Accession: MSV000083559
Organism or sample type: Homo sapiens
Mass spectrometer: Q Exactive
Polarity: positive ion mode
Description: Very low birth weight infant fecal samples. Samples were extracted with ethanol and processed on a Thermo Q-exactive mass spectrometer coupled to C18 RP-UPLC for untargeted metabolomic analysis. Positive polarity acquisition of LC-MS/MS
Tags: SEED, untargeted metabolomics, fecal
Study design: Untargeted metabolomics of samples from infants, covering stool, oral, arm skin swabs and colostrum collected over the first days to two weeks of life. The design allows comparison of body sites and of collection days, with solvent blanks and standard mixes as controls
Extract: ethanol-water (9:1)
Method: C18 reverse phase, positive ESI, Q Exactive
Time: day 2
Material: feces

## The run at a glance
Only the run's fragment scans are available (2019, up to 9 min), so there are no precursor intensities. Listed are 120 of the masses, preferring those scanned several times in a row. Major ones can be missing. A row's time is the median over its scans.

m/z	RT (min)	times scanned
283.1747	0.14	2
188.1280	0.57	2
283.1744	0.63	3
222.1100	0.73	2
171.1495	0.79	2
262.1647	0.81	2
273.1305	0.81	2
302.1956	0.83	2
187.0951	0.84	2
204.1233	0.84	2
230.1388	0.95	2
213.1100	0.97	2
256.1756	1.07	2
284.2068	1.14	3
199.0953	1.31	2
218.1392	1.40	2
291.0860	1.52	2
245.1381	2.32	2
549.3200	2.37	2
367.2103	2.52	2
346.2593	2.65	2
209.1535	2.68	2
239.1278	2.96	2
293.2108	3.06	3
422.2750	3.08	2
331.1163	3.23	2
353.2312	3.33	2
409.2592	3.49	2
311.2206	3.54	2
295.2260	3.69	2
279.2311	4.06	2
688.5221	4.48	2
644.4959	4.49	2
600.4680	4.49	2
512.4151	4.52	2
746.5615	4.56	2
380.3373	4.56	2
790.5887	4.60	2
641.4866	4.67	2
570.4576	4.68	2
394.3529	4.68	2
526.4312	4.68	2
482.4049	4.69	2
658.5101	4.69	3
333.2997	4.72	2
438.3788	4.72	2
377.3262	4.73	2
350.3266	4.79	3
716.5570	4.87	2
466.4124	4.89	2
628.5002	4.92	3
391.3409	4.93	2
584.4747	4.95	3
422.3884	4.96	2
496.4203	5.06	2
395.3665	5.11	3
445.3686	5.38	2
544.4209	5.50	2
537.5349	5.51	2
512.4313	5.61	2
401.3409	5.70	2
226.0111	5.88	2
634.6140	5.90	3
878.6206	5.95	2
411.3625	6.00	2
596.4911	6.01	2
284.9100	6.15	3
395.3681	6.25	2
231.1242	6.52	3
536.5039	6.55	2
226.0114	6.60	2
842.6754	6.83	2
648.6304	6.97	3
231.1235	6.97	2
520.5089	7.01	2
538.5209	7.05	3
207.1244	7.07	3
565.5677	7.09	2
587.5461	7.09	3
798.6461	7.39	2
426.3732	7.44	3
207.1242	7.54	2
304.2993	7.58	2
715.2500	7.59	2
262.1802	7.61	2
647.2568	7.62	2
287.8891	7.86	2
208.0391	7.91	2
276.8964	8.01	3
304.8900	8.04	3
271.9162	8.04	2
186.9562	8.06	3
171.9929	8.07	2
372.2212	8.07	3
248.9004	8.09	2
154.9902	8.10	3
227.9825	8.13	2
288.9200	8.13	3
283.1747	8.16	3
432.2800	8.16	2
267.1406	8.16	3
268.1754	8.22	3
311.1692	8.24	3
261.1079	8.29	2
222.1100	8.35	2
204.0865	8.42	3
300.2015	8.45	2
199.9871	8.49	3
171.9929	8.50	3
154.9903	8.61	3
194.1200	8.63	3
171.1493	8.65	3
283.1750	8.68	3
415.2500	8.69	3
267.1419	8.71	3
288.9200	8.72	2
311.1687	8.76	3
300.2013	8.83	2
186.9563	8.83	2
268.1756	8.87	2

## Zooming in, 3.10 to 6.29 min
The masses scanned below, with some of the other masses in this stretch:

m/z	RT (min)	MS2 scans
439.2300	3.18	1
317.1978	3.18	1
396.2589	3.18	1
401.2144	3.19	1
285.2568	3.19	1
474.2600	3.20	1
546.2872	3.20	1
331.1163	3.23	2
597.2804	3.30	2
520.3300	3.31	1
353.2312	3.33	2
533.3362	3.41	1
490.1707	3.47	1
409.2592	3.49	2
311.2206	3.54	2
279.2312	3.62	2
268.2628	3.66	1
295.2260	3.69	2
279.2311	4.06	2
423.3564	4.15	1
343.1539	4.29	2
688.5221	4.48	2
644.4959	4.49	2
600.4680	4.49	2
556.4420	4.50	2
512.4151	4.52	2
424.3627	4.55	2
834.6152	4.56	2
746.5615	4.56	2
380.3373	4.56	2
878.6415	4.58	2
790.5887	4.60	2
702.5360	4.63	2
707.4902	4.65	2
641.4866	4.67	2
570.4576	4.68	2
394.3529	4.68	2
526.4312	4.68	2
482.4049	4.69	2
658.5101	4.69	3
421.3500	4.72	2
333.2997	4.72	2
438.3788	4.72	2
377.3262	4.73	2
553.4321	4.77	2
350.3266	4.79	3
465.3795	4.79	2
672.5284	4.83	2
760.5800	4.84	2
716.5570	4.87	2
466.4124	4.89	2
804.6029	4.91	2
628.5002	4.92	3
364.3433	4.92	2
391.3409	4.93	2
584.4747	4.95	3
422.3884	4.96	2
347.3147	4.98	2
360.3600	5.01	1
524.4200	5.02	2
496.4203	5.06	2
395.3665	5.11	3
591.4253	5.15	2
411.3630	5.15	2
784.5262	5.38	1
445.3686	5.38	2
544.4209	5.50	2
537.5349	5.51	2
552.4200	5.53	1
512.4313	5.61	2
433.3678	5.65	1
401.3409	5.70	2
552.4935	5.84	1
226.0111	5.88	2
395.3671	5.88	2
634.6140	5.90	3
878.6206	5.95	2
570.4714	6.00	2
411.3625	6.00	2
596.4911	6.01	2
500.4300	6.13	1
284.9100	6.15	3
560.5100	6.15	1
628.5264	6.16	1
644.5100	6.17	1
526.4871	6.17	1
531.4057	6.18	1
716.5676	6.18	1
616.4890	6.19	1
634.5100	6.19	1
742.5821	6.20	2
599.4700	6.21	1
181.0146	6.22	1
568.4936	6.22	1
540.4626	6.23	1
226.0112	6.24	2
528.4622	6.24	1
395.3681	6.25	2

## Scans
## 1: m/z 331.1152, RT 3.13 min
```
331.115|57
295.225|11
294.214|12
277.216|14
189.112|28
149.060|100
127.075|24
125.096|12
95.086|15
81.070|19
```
Small ions: 95.086 C7H11+, 81.070 C6H9+. Ranked ion formulas (unconfirmed): C11H24O9P+ 0.30; C16H20NaO6+ 0.13; C16H18F3O4+ 0.09. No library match.

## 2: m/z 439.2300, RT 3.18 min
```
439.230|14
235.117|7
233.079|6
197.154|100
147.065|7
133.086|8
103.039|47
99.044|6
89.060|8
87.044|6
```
Likely formula C21H36O8 ([M+Na]+, ion C21H36NaO8+). A better scan would help confirm this.
Annotated peaks: 87.044: C4H7O2+; 89.060: C4H9O2+; 99.044: C5H7O2+; 103.039: C4H7O3+; 133.086: C6H13O3+; 147.065: C6H11O4+; 197.154: C12H21O2+; 233.079: C11H14NaO4+; 235.117: C10H19O6+; 439.230: precursor

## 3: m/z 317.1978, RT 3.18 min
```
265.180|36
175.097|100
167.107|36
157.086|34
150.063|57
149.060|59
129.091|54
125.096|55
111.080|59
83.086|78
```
Likely formula C16H28O6 ([M+H]+, ion C16H29O6+). A better scan would help confirm this.
Annotated peaks: 83.086: C6H11+; 111.080: C7H11O+; 125.096: C8H13O+; 129.091: C7H13O2+; 149.060: C9H9O2+; 157.086: C8H13O3+; 167.107: C10H15O2+; 175.097: C8H15O4+

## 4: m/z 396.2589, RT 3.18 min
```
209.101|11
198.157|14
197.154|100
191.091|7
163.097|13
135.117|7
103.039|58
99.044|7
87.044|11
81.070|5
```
Tentative composition C18H38NO8+.
Annotated peaks: 81.070: C6H9+; 87.044: C4H7O2+; 99.044: C5H7O2+; 103.039: C4H7O3+; 135.117: C10H15+; 163.097: C7H15O4+; 191.091: C8H15O5+; 197.154: C12H21O2+; 209.101: C8H17O6+

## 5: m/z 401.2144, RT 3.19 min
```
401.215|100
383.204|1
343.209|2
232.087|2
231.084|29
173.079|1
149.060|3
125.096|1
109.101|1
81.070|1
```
Likely formula C18H34O8 ([M+Na]+, ion C18H34NaO8+).
Annotated peaks: 81.070: C6H9+; 109.101: C8H13+; 125.096: C8H13O+; 149.060: C9H9O2+; 173.079: C6H14NaO4+; 231.084: C8H16NaO6+; 343.209: C16H32NaO6+; 383.204: C18H32NaO7+; 401.215: precursor

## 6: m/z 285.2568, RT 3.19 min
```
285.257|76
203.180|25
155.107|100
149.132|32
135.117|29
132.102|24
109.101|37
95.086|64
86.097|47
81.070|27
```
Small ions: 149.132 C11H17+, 135.117 C10H15+, 109.101 C8H13+, 95.086 C7H11+, 81.070 C6H9+. No confident formula. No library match.

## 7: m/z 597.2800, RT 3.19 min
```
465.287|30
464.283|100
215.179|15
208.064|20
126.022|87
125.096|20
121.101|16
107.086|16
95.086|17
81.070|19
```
Small ions: 121.101 C9H13+, 107.086 C8H11+, 95.086 C7H11+, 81.070 C6H9+. No confident formula. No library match.

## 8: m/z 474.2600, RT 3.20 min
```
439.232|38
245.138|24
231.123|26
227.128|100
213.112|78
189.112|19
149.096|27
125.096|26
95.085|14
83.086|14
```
Small ions: 95.085 C7H11+, 83.086 C6H11+. No confident formula. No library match.

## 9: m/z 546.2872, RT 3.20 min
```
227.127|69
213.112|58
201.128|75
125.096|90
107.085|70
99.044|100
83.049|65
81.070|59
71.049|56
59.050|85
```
Tentative composition C26H44NO11+. The call may need more than this one scan.
Annotated peaks: 59.050: C3H7O+; 71.049: C4H7O+; 81.070: C6H9+; 83.049: C5H7O+; 99.044: C5H7O2+; 107.085: C8H11+; 125.096: C8H13O+; 201.128: C14H17O+; 213.112: C11H17O4+; 227.127: C12H19O4+

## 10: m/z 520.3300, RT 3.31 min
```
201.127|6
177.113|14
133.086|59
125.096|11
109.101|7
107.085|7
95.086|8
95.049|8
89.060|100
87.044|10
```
Tentatively undecaethylene glycol, OCCOCCOCCOCCOCCOCCOCCOCCOCCOCCOCCO or a related isomer (C22H46O12, [M+NH4]+).
Annotated peaks: 87.044: C4H7O2+; 89.060: C4H9O2+; 95.049: C6H7O+; 95.086: C7H11+; 107.085: C8H11+; 109.101: C8H13+; 125.096: C8H13O+; 133.086: C6H13O3+; 177.113: C8H17O4+; 201.127: C14H17O+
Candidates for C22H46O12 [M+NH4]+, with the chance of each: undecaethylene glycol, OCCOCCOCCOCCOCCOCCOCCOCCOCCOCCOCCO (36%); other (64%)

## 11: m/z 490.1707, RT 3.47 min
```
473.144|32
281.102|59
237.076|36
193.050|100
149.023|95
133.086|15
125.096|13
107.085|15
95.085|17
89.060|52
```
Likely formula C24H24O10 ([M+NH4]+, ion C24H28NO10+).
Annotated peaks: 89.060: C4H9O2+; 95.085: C7H11+; 107.085: C8H11+; 125.096: C8H13O+; 133.086: C6H13O3+; 149.023: C8H5O3+; 193.050: C10H9O4+; 237.076: C12H13O5+; 281.102: C14H17O6+; 473.144: C24H25O10+

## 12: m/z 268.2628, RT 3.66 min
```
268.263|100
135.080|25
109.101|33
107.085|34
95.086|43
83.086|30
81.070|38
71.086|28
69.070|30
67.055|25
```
Tentative composition C17H34NO+.
Annotated peaks: 67.055: C5H7+; 69.070: C5H9+; 71.086: C5H11+; 81.070: C6H9+; 83.086: C6H11+; 95.086: C7H11+; 107.085: C8H11+; 109.101: C8H13+; 268.263: precursor

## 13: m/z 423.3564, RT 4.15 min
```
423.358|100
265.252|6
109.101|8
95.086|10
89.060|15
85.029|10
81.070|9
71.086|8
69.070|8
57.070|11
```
Small ions: 109.101 C8H13+, 95.086 C7H11+, 89.060 C4H9O2+, 85.029 C4H5O2+, 81.070 C6H9+, 71.086 C5H11+, 69.070 C5H9+, 57.070 C4H9+. No confident formula. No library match.

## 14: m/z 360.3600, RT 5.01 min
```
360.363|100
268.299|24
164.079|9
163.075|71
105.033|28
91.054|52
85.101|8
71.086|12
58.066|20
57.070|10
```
Cetalkonium, CCCCCCCCCCCCCCCC[N+](C)(C)Cc1ccccc1 or a close isomer (C25H46N, [M]+).
Annotated peaks: 57.070: C4H9+; 58.066: C3H8N+; 71.086: C5H11+; 85.101: C6H13+; 91.054: C7H7+; 268.299: C18H38N+; 360.363: precursor

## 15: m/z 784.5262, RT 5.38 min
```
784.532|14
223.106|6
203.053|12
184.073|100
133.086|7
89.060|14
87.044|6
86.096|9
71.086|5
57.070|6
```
Small ions: 89.060 C4H9O2+, 87.044 C4H7O2+, 86.096 C5H12N+, 71.086 C5H11+, 57.070 C4H9+. No confident formula. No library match.

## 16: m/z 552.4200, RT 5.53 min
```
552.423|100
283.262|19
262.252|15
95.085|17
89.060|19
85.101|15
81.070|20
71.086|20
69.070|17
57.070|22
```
Small ions: 95.085 C7H11+, 89.060 C4H9O2+, 85.101 C6H13+, 81.070 C6H9+, 71.086 C5H11+, 69.070 C5H9+, 57.070 C4H9+. No confident formula. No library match.

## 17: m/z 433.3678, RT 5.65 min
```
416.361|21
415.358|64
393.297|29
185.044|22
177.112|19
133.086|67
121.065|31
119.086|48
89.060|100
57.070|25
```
Likely formula C28H48O3 ([M+H]+, ion C28H49O3+).
Annotated peaks: 57.070: C4H9+; 119.086: C9H11+; 121.065: C8H9O+; 415.358: C28H47O2+

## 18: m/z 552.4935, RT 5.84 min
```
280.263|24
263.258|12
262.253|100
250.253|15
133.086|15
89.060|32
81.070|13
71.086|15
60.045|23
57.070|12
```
Small ions: 89.060 C4H9O2+, 81.070 C6H9+, 71.086 C5H11+, 60.045 C2H6NO+, 57.070 C4H9+. No confident formula. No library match.

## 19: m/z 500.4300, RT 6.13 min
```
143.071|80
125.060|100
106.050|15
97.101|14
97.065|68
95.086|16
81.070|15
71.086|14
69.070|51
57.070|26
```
Ranked ion formulas (unconfirmed): C29H58NO5+ 0.88. Under C29H58NO5+: fragments: 143.071 C7H11O3+, 125.060 C7H9O2+, 97.101 C7H13+, 97.065 C6H9O+, 95.086 C7H11+, 81.070 C6H9+, 71.086 C5H11+, 69.070 C5H9+, 57.070 C4H9+. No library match.

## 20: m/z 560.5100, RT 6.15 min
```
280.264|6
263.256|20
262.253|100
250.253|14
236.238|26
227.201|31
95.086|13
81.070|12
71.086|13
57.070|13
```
Small ions: 95.086 C7H11+, 81.070 C6H9+, 71.086 C5H11+, 57.070 C4H9+. No confident formula. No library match.

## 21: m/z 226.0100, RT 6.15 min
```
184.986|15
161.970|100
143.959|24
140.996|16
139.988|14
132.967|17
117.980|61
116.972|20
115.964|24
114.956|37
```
Reads as inorganic or metal-containing ion.

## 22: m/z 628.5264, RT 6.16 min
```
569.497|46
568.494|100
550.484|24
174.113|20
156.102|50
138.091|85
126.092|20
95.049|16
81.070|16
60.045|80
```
Tentative composition C38H71NNaO4+. This ion alone may not settle the call.
Annotated peaks: 60.045: C2H6NO+; 81.070: C6H9+; 95.049: C6H7O+; 126.092: C7H12NO+; 138.091: C8H12NO+; 156.102: C8H14NO2+; 174.113: C8H16NO3+

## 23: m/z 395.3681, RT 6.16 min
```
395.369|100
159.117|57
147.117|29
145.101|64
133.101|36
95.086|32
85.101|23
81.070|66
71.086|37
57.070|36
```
Likely formula C29H50O2 ([M+H-2H2O]+, ion C29H47+).
Annotated peaks: 57.070: C4H9+; 71.086: C5H11+; 81.070: C6H9+; 85.101: C6H13+; 95.086: C7H11+; 133.101: C10H13+; 145.101: C11H13+; 147.117: C11H15+; 159.117: C12H15+; 395.369: precursor

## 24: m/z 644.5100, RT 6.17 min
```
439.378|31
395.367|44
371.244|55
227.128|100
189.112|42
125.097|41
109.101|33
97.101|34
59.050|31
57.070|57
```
Likely formula C36H66O8 ([M+NH4]+, ion C36H70NO8+).
Annotated peaks: 57.070: C4H9+; 59.050: C3H7O+; 97.101: C7H13+; 109.101: C8H13+; 125.097: C8H13O+; 189.112: C9H17O4+; 227.128: C12H19O4+; 371.244: C20H35O6+; 439.378: C27H51O4+

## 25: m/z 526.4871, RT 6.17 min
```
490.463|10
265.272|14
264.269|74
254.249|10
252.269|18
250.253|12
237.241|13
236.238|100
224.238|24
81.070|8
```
Small ions: 81.070 C6H9+. No confident formula. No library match.

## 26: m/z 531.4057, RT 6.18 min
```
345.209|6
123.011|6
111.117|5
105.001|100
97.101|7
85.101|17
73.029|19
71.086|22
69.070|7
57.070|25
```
[M+H]+ of C30H58O5S; probably CCCCCCCCCCCCOC(=O)CCSCCC(=O)OCCCCCCC(O)CCCCC or a near isomer.
Annotated peaks: 57.070: C4H9+; 69.070: C5H9+; 71.086: C5H11+; 73.029: C3H5O2+; 85.101: C6H13+; 97.101: C7H13+; 105.001: C3H5O2S+; 111.117: C8H15+; 123.011: C3H7O3S+; 345.209: C18H33O4S+

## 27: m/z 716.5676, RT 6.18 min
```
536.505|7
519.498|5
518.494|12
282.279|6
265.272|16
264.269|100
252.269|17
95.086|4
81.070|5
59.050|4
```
Likely the lipid HexCer 34:1;O3 (C40H77NO9, [M+H]+).
Annotated peaks: 59.050: C3H7O+; 81.070: C6H9+; 252.269: C17H34N+; 264.269: C18H34N+; 282.279: C18H36NO+; 518.494: C34H64NO2+; 536.505: C34H66NO3+

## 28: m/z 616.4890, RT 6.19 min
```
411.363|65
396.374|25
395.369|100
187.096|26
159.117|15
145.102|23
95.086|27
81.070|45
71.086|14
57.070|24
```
Small ions: 159.117 C12H15+, 145.102 C11H13+, 95.086 C7H11+, 81.070 C6H9+, 71.086 C5H11+, 57.070 C4H9+. No confident formula. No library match.

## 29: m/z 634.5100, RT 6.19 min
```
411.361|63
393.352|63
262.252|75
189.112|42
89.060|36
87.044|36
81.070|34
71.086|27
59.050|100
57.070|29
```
Small ions: 89.060 C4H9O2+, 87.044 C4H7O2+, 81.070 C6H9+, 71.086 C5H11+, 59.050 C3H7O+, 57.070 C4H9+. No confident formula. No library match.

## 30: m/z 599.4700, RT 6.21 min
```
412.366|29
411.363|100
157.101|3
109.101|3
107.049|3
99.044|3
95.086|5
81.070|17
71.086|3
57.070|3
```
Likely formula C38H62O5 ([M+H]+, ion C38H63O5+).
Annotated peaks: 81.070: C6H9+; 95.086: C7H11+; 411.363: C29H47O+
Candidates for C38H62O5 [M+H]+, with the chance of each: CCC(CCC(C)C1CCC2C3C(=O)C=C4CC(OC(=O)CCCCCCCC(=O)O)CCC4(C)C3CCC12C)C(C)C (in silico) (13%); CCCCCCCCCCCCC=CC12C(=O)OC3(C)OC4(C)OC(=O)C(=CC1CCCCCCCCCCCC)C4C32 (6%); other (81%)

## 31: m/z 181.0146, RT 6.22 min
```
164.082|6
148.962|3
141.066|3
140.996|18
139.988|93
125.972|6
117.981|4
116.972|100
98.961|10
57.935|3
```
Reads as inorganic or metal-containing ion.

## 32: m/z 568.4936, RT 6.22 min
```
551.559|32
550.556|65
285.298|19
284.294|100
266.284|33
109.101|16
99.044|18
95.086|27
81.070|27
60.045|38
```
Small ions: 109.101 C8H13+, 95.086 C7H11+, 81.070 C6H9+, 60.045 C2H6NO+. No confident formula. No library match.

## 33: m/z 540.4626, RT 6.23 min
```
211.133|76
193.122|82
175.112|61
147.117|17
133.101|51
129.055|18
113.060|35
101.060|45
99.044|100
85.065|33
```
Tentative composition C32H62NO5+.
Annotated peaks: 85.065: C5H9O+; 99.044: C5H7O2+; 101.060: C5H9O2+; 113.060: C6H9O2+; 129.055: C6H9O3+; 133.101: C10H13+; 147.117: C11H15+; 175.112: C12H15O+; 193.122: C12H17O2+; 211.133: C12H19O3+

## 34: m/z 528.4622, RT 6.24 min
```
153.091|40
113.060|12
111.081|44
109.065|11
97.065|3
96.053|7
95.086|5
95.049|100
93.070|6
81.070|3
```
Tentative composition C31H62NO5+. This ion alone may not settle the call.
Annotated peaks: 93.070: C7H9+; 95.049: C6H7O+; 95.086: C7H11+; 109.065: C7H9O+; 111.081: C7H11O+; 113.060: C6H9O2+; 153.091: C9H13O2+

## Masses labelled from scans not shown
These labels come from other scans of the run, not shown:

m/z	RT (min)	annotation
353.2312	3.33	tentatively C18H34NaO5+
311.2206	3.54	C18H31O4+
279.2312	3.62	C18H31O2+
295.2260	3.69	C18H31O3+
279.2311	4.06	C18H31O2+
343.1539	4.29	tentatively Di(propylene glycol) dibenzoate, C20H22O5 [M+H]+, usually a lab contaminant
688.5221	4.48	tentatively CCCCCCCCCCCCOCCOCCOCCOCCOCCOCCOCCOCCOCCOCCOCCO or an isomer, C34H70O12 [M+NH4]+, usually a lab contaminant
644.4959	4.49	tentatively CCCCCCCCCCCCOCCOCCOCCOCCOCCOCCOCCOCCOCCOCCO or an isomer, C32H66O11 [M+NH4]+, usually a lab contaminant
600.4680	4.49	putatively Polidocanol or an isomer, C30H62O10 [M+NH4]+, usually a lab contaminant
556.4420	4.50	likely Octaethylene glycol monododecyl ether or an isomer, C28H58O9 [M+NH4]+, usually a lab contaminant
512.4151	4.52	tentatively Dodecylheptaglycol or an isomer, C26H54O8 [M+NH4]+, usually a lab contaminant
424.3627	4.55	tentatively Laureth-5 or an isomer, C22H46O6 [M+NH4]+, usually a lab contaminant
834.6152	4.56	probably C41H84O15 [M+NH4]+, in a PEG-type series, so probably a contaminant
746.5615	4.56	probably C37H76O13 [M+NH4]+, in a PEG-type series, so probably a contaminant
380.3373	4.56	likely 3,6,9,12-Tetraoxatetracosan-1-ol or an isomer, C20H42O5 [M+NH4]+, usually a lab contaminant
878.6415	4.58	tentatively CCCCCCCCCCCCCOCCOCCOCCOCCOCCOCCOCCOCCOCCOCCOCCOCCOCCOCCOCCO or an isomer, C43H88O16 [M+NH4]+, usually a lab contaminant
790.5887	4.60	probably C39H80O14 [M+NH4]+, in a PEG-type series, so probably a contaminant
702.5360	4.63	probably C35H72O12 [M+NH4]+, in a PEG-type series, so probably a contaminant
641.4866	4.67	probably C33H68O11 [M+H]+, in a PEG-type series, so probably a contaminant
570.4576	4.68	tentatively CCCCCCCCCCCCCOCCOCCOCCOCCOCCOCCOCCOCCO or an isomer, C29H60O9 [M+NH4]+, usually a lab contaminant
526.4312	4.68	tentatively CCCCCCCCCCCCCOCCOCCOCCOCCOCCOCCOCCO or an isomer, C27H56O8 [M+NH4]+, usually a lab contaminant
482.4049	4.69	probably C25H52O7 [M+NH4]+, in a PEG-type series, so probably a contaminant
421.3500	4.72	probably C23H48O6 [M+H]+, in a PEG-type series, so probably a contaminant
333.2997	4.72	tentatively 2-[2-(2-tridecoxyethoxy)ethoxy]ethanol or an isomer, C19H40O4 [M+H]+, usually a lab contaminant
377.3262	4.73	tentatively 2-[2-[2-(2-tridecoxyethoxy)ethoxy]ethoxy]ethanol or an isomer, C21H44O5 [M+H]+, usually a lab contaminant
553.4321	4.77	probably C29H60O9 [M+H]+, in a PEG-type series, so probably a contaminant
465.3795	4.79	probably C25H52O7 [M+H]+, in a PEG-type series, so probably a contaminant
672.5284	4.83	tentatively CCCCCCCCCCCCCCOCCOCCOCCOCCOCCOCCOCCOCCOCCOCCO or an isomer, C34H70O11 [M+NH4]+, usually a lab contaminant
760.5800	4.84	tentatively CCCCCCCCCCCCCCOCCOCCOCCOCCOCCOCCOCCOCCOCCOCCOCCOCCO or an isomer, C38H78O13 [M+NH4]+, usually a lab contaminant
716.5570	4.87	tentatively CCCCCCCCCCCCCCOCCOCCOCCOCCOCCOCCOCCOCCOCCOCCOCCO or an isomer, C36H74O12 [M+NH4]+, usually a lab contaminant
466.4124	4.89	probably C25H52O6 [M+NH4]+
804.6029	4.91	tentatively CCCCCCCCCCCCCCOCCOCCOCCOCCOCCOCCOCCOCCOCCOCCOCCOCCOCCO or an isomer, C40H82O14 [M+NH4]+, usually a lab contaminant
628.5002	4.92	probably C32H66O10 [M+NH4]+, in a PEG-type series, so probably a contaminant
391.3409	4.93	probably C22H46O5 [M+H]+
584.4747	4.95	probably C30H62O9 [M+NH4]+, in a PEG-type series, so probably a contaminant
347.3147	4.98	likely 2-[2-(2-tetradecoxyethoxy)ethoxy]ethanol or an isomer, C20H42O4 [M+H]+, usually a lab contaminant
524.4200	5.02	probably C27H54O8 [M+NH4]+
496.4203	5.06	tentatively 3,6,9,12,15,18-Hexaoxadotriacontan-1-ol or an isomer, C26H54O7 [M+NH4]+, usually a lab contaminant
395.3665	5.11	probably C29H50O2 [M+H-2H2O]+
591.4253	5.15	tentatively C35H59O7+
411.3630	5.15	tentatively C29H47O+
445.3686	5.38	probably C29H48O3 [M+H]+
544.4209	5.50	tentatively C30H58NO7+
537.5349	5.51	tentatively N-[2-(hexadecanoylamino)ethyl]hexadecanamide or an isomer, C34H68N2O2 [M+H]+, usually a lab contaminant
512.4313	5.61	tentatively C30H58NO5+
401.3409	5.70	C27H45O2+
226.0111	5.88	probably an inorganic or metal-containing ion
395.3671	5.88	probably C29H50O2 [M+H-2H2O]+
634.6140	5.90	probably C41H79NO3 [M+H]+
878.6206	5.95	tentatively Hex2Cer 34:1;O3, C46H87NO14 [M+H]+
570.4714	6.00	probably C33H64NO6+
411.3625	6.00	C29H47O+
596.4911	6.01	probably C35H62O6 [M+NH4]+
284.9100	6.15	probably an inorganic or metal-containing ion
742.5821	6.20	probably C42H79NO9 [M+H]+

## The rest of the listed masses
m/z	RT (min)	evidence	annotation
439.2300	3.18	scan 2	probably C21H36O8 [M+Na]+
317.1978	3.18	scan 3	probably C16H28O6 [M+H]+
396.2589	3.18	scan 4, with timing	probably [M+NH4]+ of the molecule that gives 401.2144 (C18H34O8)
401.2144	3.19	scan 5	probably C18H34O8 [M+Na]+
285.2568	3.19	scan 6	unlabelled
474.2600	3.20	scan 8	unlabelled
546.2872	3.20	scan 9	tentatively C26H44NO11+
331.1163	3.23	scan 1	unlabelled
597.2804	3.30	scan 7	unlabelled
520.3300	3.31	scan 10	tentatively undecaethylene glycol or an isomer, C22H46O12 [M+NH4]+, usually a lab contaminant
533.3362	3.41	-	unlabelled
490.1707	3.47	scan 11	probably C24H24O10 [M+NH4]+
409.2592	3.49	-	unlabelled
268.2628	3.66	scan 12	tentatively C17H34NO+
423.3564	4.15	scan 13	unlabelled
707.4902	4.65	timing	probably [M+Na]+ of the molecule that gives 702.5360 (C35H72O12), in a PEG-type series, so probably a contaminant
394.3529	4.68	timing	probably [M+NH4]+ of the molecule that gives 377.3262 (C21H44O5), usually a lab contaminant
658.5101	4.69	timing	probably [M+NH4]+ of the molecule that gives 641.4866 (C33H68O11), in a PEG-type series, so probably a contaminant
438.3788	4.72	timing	probably [M+NH4]+ of the molecule that gives 421.3500 (C23H48O6), in a PEG-type series, so probably a contaminant
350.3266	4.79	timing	probably [M+NH4]+ of the molecule that gives 333.2997 (tentatively 2-[2-(2-tridecoxyethoxy)ethoxy]ethanol or an isomer), usually a lab contaminant
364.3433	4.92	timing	probably [M+NH4]+ of the molecule that gives 347.3147 (likely 2-[2-(2-tetradecoxyethoxy)ethoxy]ethanol or an isomer), usually a lab contaminant
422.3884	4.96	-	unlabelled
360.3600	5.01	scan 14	Cetalkonium or an isomer, C25H46N [M]+, usually a lab contaminant
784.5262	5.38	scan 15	unlabelled
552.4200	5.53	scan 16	unlabelled
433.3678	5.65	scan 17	probably C28H48O3 [M+H]+
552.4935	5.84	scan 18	unlabelled
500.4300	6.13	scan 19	unlabelled
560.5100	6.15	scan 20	unlabelled
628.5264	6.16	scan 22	tentatively C38H71NNaO4+
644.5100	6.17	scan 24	probably C36H66O8 [M+NH4]+
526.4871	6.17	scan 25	unlabelled
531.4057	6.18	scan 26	likely CCCCCCCCCCCCOC(=O)CCSCCC(=O)OCCCCCCC(O)CCCCC or an isomer, C30H58O5S [M+H]+, usually a lab contaminant
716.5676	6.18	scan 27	likely HexCer 34:1;O3, C40H77NO9 [M+H]+
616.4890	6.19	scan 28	unlabelled
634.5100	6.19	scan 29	unlabelled
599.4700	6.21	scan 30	probably C38H62O5 [M+H]+
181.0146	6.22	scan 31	probably an inorganic or metal-containing ion
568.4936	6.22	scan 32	unlabelled
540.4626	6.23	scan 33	tentatively C32H62NO5+
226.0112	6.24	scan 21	probably an inorganic or metal-containing ion
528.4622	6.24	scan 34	tentatively C31H62NO5+
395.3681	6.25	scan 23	probably C29H50O2 [M+H-2H2O]+

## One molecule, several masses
- At 3.19 min, 2 masses probably come from one molecule, C18H34O8: 401.2144 [M+Na]+ and 396.2589 [M+NH4]+.
- At 4.63 min, 2 masses probably come from one molecule, C35H72O12, in a PEG-type series, so probably a contaminant: 702.5360 [M+NH4]+ and 707.4902 [M+Na]+.
- At 4.67 min, 2 masses probably come from one molecule, C33H68O11, in a PEG-type series, so probably a contaminant: 641.4866 [M+H]+ and 658.5101 [M+NH4]+.
- At 4.72 min, 2 masses probably come from one molecule, C23H48O6, in a PEG-type series, so probably a contaminant: 421.3500 [M+H]+ and 438.3788 [M+NH4]+.
- At 4.72 min, 2 masses probably come from one molecule, tentatively 2-[2-(2-tridecoxyethoxy)ethoxy]ethanol or an isomer (C19H40O4), usually a lab contaminant: 333.2997 [M+H]+ and 350.3266 [M+NH4]+.
- At 4.73 min, 2 masses probably come from one molecule, tentatively 2-[2-[2-(2-tridecoxyethoxy)ethoxy]ethoxy]ethanol or an isomer (C21H44O5), usually a lab contaminant: 377.3262 [M+H]+ and 394.3529 [M+NH4]+.
- At 4.98 min, 2 masses probably come from one molecule, likely 2-[2-(2-tetradecoxyethoxy)ethoxy]ethanol or an isomer (C20H42O4), usually a lab contaminant: 347.3147 [M+H]+ and 364.3433 [M+NH4]+.